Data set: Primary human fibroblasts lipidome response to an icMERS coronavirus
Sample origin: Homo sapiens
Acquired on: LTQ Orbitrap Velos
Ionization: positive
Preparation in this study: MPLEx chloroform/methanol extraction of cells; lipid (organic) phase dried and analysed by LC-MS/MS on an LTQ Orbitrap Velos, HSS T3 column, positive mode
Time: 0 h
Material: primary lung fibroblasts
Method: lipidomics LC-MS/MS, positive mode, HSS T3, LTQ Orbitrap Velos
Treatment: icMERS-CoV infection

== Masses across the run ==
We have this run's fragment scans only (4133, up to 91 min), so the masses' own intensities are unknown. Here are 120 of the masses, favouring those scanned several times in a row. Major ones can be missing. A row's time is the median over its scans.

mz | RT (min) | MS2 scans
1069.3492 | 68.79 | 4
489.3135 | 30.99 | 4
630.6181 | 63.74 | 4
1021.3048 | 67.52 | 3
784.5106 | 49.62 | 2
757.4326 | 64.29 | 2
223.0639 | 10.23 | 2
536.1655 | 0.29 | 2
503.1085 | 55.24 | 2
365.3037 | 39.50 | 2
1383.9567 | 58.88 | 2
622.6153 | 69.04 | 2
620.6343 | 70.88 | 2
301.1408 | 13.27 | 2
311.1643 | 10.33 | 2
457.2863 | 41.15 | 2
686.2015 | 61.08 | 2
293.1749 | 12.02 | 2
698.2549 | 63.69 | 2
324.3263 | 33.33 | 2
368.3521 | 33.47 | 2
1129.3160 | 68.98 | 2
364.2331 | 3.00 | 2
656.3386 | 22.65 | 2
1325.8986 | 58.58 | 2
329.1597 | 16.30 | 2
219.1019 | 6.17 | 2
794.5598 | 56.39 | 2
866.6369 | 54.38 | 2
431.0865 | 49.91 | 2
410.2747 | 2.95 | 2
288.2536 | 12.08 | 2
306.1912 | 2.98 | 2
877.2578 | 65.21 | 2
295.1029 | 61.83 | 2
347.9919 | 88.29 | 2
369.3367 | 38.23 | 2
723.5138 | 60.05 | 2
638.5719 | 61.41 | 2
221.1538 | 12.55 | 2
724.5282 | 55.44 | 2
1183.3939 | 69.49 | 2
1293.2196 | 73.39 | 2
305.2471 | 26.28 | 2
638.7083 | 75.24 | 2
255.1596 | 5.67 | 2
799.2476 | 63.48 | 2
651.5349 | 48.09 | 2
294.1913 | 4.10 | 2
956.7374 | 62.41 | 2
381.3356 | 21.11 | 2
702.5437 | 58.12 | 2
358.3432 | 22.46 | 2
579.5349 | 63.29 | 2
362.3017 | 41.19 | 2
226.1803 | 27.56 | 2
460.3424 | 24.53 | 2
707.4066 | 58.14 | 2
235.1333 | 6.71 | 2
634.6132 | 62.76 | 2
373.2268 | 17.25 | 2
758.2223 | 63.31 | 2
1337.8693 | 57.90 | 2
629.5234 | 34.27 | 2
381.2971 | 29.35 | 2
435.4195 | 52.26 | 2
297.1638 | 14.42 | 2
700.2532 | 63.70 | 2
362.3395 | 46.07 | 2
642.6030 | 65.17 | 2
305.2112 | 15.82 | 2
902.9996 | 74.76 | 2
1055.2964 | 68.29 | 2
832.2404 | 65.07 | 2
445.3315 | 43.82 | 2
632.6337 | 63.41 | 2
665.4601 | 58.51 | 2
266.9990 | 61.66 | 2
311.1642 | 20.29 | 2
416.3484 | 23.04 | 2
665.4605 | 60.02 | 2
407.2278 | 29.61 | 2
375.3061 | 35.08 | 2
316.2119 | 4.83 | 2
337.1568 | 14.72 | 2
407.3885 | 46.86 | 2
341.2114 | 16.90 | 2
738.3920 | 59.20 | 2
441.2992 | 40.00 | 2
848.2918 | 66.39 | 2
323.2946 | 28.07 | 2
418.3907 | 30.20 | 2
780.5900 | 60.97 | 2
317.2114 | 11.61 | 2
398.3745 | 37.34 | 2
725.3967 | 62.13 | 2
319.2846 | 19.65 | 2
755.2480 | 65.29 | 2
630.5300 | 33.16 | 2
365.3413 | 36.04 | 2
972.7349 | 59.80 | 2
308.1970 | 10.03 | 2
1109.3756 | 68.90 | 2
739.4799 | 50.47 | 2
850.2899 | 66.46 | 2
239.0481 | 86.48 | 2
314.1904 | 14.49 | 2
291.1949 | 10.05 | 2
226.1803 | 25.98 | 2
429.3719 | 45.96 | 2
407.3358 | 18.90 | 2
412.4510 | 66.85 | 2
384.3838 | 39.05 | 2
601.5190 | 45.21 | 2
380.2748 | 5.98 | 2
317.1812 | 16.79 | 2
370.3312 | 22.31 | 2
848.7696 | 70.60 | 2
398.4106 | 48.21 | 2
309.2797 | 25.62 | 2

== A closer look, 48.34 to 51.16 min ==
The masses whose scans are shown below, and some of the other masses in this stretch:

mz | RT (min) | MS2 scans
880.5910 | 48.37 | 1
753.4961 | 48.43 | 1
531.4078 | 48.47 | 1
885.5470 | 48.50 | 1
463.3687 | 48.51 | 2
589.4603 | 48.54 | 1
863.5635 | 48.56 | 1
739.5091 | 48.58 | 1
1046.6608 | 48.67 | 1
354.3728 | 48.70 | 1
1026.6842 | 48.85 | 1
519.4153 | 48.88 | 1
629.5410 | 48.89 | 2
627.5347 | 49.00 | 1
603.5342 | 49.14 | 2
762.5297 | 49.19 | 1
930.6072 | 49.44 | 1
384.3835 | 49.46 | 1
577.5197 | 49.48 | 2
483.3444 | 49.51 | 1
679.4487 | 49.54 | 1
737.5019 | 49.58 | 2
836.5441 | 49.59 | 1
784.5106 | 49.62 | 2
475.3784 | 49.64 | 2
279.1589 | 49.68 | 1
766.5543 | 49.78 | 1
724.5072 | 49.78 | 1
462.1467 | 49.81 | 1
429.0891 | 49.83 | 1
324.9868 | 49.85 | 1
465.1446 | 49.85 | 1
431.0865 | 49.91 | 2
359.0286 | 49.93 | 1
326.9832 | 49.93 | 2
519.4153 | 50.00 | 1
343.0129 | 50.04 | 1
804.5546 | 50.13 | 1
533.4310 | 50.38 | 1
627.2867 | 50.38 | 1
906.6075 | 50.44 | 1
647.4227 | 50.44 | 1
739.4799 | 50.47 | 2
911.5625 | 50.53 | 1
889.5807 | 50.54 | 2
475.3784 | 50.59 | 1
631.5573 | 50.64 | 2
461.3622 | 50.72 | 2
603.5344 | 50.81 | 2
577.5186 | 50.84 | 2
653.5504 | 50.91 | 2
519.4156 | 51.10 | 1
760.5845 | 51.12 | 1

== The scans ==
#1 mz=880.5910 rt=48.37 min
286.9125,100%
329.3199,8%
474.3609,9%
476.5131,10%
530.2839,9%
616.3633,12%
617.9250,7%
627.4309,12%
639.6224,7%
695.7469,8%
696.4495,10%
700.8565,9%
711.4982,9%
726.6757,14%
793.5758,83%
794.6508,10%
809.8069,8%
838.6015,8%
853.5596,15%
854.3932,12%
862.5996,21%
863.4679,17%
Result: Best ion formula, uncertain: C45H87NO13P+. This ion alone may not settle the call. Some main peaks are unassigned, so the spectrum may be mixed.

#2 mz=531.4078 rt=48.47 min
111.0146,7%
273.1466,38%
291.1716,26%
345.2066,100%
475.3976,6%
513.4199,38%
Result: Best ion formula, uncertain: C30H59O5S+. A better scan would help confirm this.

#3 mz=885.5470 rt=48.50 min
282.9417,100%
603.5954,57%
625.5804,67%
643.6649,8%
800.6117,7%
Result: Best ion formula, uncertain: C45H83NaO13P+.

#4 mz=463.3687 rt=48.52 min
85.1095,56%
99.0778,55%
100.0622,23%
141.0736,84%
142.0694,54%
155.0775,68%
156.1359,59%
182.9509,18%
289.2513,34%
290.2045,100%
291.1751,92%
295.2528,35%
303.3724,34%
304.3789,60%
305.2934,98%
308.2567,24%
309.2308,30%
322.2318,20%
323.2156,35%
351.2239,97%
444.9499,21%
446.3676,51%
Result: Formula: undetermined. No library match.

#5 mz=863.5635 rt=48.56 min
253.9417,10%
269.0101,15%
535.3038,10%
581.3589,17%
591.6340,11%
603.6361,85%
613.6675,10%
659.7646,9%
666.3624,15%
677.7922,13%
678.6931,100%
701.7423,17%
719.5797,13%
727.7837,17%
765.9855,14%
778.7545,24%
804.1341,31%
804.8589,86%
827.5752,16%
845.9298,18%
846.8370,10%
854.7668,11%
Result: Best ion formula, uncertain: C45H84O13P+. This ion alone may not settle the call. Some main peaks are unassigned, so the spectrum may be mixed.

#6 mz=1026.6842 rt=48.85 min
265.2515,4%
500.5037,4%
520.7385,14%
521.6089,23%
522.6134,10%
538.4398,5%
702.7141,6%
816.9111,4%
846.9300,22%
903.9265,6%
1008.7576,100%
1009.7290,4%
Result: Best ion formula, uncertain: C52H98NO18+. What was isolated is the M+2 isotope of that ion.

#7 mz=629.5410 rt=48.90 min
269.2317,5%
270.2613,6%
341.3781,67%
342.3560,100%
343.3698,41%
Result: Best ion formula, uncertain: C41H71O4+. What was isolated is the M+2 isotope of that ion.

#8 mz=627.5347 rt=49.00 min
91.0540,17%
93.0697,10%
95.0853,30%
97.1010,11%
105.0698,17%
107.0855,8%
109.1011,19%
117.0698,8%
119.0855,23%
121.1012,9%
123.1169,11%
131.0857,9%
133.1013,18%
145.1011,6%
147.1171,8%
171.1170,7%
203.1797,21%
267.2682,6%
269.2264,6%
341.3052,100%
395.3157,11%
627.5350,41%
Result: Best ion formula, uncertain: C41H71O4+.
Peaks:
  627.5350: precursor
  395.3157: C24H43O4+
  341.3052: C21H41O3+
  269.2264: C20H29+
  267.2682: C18H35O+
  203.1797: C15H23+
  171.1170: C13H15+
  147.1171: C11H15+
  145.1011: C11H13+
  133.1013: C10H13+
  131.0857: C10H11+
  123.1169: C9H15+
  121.1012: C9H13+
  119.0855: C9H11+
  117.0698: C9H9+
  109.1011: C8H13+
  107.0855: C8H11+
  105.0698: C8H9+
  97.1010: C7H13+
  95.0853: C7H11+
  93.0697: C7H9+
  91.0540: C7H7+

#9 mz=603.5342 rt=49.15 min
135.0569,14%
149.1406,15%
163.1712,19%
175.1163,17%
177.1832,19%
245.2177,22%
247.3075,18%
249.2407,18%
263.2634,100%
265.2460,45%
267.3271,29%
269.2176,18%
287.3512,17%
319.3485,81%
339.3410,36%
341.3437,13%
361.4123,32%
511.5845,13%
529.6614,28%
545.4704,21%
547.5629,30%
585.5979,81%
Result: Ion formula C39H71O4+; adduct and structure open. A better scan would help confirm this. Some main peaks are unassigned, so the spectrum may be mixed.

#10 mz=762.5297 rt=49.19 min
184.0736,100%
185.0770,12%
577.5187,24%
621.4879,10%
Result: Tentatively the lipid PS 34:1 (C40H76NO10P, [M+H]+).
Peaks:
  577.5187: C37H69O4+
  184.0736: C5H15NO4P+

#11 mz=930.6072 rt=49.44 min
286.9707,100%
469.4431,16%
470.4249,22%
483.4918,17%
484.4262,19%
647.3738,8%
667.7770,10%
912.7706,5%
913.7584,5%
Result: Best ion formula, uncertain: C49H89NO13P+. Some main peaks are unassigned, so the spectrum may be mixed.

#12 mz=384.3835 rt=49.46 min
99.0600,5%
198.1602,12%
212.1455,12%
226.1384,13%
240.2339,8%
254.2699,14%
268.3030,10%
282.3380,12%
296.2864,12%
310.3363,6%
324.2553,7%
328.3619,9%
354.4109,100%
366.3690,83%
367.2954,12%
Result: Best ion formula, uncertain: C24H50NO2+. Some main peaks are unassigned, so the spectrum may be mixed.

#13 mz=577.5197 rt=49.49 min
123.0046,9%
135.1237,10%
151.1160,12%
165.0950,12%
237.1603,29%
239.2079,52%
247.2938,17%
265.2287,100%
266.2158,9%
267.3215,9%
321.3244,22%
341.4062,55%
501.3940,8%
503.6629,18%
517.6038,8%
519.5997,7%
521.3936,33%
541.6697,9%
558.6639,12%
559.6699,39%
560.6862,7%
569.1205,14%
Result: Ion formula C37H69O4+; adduct and structure open. A better scan would help confirm this. Some main peaks are unassigned, so the spectrum may be mixed.

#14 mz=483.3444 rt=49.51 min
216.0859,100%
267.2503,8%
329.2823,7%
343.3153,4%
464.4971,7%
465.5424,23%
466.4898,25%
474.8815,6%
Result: Best ion formula, uncertain: C29H48NaO4+. This ion alone may not settle the call. Some main peaks are unassigned, so the spectrum may be mixed.

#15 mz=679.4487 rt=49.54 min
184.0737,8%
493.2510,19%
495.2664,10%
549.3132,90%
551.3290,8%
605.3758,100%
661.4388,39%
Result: Neutral losses: H2O to 661.4388. Ranked ion formulas (unconfirmed): C42H64O5P+ 0.47; C32H63N4O11+ 0.13. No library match.

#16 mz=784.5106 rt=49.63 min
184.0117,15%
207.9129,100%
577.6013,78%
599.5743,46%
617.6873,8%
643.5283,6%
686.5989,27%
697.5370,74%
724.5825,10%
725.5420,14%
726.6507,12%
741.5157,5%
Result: Best ion formula, uncertain: C40H76NNaO10P+. This ion alone may not settle the call. Some main peaks are unassigned, so the spectrum may be mixed.

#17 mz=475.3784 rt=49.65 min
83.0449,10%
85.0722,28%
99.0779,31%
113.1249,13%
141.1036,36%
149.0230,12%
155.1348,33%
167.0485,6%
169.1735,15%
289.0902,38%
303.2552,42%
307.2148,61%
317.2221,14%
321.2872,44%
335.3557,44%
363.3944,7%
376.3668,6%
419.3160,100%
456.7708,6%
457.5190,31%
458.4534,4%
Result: Ion formula C30H51O4+; adduct and structure open. A better scan would help confirm this. Some main peaks are unassigned, so the spectrum may be mixed.

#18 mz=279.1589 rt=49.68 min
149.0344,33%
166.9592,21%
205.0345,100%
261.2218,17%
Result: Ion formula C16H23O4+; adduct and structure open. A better scan would help confirm this. Some main peaks are unassigned, so the spectrum may be mixed.

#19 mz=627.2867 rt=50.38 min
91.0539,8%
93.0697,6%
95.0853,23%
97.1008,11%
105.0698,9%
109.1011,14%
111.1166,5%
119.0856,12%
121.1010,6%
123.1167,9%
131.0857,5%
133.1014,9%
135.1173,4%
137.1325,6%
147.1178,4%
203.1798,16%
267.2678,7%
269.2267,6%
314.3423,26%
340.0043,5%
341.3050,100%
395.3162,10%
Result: Formula C27H46O16 ([M+H]+), rings plus double bonds: 5. No structure assigned.
Peaks:
  341.3050: C21H41O3+
  269.2267: C20H29+
  267.2678: C18H35O+
  203.1798: C15H23+
  147.1178: C11H15+
  137.1325: C10H17+
  135.1173: C10H15+
  133.1014: C10H13+
  131.0857: C10H11+
  123.1167: C9H15+
  121.1010: C9H13+
  119.0856: C9H11+
  111.1166: C8H15+
  109.1011: C8H13+
  105.0698: C8H9+
  97.1008: C7H13+
  95.0853: C7H11+
  93.0697: C7H9+
  91.0539: C7H7+

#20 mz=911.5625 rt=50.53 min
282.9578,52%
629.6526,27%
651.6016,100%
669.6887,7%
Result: Probably PI 38:3, C47H85O13P, as [M+Na]+. This ion alone may not settle the call.

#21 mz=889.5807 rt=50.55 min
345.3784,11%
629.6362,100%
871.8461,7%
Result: Comes out with scan 20, and the two masses fit one molecule, C47H85O13P, as [M+Na]+ there and [M+H]+ here. That would make the ion C47H86O13P+.

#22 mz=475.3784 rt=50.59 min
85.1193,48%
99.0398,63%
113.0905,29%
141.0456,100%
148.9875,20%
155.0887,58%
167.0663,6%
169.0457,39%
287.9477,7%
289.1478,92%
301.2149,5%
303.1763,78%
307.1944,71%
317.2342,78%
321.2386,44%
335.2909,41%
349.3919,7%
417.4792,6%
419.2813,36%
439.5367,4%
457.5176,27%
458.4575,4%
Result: Best ion formula, uncertain: C30H51O4+. A better scan would help confirm this. Some main peaks are unassigned, so the spectrum may be mixed.

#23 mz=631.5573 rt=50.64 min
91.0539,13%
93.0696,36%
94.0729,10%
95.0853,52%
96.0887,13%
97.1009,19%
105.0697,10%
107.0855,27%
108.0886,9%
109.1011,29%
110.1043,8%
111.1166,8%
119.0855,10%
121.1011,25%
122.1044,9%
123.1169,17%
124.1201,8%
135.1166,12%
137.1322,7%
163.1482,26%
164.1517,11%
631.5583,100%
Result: Low-mass fragments fit 163.1482 C12H19+, 137.1322 C10H17+, 135.1166 C10H15+, 123.1169 C9H15+, 121.1011 C9H13+, 119.0855 C9H11+, 111.1166 C8H15+, 109.1011 C8H13+, 107.0855 C8H11+, 105.0697 C8H9+, 97.1009 C7H13+, 95.0853 C7H11+, 93.0696 C7H9+, 91.0539 C7H7+. Possible markers: 91.0539 (benzyl or tropylium). Ranked ion formulas (unconfirmed): C41H76O2P+ 0.83. If right, neutral C41H75O2P, [M+H]+. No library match.

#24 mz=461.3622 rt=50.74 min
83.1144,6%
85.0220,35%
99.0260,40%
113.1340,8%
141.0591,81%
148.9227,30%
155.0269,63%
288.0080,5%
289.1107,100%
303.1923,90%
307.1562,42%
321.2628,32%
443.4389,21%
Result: Ion formula C29H49O4+; adduct and structure open. A better scan would help confirm this. Some main peaks are unassigned, so the spectrum may be mixed.

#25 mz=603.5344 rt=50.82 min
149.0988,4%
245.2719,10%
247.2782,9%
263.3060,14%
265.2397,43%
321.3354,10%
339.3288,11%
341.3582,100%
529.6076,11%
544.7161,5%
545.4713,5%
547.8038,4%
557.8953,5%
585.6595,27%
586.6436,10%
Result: Ion formula C39H71O4+; adduct and structure open. A better scan would help confirm this. Some main peaks are unassigned, so the spectrum may be mixed.

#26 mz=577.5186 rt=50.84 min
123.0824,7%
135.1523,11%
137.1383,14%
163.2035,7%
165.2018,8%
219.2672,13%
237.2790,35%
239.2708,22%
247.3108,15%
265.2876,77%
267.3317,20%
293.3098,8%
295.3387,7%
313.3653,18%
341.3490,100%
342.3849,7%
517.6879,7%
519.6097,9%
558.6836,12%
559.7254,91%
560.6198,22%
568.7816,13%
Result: Best ion formula, uncertain: C37H69O4+. A better scan would help confirm this. Some main peaks are unassigned, so the spectrum may be mixed.

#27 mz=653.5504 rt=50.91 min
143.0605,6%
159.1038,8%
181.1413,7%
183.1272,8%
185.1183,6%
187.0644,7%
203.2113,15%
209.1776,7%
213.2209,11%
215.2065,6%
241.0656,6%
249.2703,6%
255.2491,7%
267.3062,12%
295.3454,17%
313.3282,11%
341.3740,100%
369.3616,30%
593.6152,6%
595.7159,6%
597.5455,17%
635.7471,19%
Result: Ion formula C43H73O4+; adduct and structure open. A better scan would help confirm this. Some main peaks are unassigned, so the spectrum may be mixed.

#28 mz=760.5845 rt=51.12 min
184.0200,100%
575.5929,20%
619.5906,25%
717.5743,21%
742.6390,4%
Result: Ion formula C42H83NO8P+; adduct and structure open. A better scan would help confirm this.

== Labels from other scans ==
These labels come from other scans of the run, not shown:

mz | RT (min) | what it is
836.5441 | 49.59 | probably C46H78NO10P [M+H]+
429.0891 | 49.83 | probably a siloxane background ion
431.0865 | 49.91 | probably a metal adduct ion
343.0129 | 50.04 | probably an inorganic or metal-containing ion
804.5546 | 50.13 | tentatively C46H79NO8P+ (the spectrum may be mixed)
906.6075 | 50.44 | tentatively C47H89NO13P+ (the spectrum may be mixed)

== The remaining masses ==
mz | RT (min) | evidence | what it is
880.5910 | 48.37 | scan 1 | tentatively C45H87NO13P+ (the spectrum may be mixed)
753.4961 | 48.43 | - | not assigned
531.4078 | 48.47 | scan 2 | tentatively C30H59O5S+
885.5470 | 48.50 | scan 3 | tentatively C45H83NaO13P+
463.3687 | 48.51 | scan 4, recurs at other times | not assigned (perhaps background, or a peak's tail)
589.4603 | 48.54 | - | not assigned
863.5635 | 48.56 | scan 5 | tentatively C45H84O13P+ (the spectrum may be mixed)
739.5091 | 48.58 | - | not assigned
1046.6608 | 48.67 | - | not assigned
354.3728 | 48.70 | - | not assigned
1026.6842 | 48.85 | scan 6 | perhaps an isotope peak of C52H98NO18+
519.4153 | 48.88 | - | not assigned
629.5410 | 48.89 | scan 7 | perhaps an isotope peak of C41H71O4+
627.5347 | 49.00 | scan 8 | tentatively C41H71O4+
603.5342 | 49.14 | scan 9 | probably C39H71O4+ (the spectrum may be mixed)
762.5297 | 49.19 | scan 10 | tentatively PS 34:1, C40H76NO10P [M+H]+
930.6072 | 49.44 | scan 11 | tentatively C49H89NO13P+ (the spectrum may be mixed)
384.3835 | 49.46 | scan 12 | tentatively C24H50NO2+ (the spectrum may be mixed)
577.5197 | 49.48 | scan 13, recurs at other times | probably C37H69O4+ (the spectrum may be mixed) (perhaps background, or a peak's tail)
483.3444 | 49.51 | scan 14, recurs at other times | tentatively C29H48NaO4+ (the spectrum may be mixed) (perhaps background, or a peak's tail)
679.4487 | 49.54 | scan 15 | not assigned
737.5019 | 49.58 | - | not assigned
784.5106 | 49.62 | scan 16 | tentatively C40H76NNaO10P+ (the spectrum may be mixed)
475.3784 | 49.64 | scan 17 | probably C30H51O4+ (the spectrum may be mixed)
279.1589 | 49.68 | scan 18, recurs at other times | probably C16H23O4+ (the spectrum may be mixed) (perhaps background, or a peak's tail)
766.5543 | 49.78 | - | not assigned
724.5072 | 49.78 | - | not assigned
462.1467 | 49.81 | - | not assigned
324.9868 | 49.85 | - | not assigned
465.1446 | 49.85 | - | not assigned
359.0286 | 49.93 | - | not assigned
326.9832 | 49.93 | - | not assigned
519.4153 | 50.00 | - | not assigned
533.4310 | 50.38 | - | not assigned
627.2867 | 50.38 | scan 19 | probably C27H46O16 [M+H]+
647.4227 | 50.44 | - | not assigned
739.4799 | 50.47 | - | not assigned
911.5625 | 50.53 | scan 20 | likely PI 38:3, C47H85O13P [M+Na]+
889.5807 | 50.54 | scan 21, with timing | probably [M+H]+ of the molecule that gives 911.5625 (likely PI 38:3)
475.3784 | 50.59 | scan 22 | tentatively C30H51O4+ (the spectrum may be mixed)
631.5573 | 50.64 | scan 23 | not assigned
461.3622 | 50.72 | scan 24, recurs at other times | probably C29H49O4+ (the spectrum may be mixed) (perhaps background, or a peak's tail)
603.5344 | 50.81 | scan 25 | probably C39H71O4+ (the spectrum may be mixed)
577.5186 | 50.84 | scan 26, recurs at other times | tentatively C37H69O4+ (the spectrum may be mixed) (perhaps background, or a peak's tail)
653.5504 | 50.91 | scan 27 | probably C43H73O4+ (the spectrum may be mixed)
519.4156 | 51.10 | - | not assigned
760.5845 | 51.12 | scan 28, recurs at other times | probably C42H83NO8P+ (perhaps background, or a peak's tail)

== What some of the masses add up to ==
- At 50.53 min, 2 masses probably come from one molecule, likely PI 38:3 (C47H85O13P): 911.5625 [M+Na]+ and 889.5807 [M+H]+.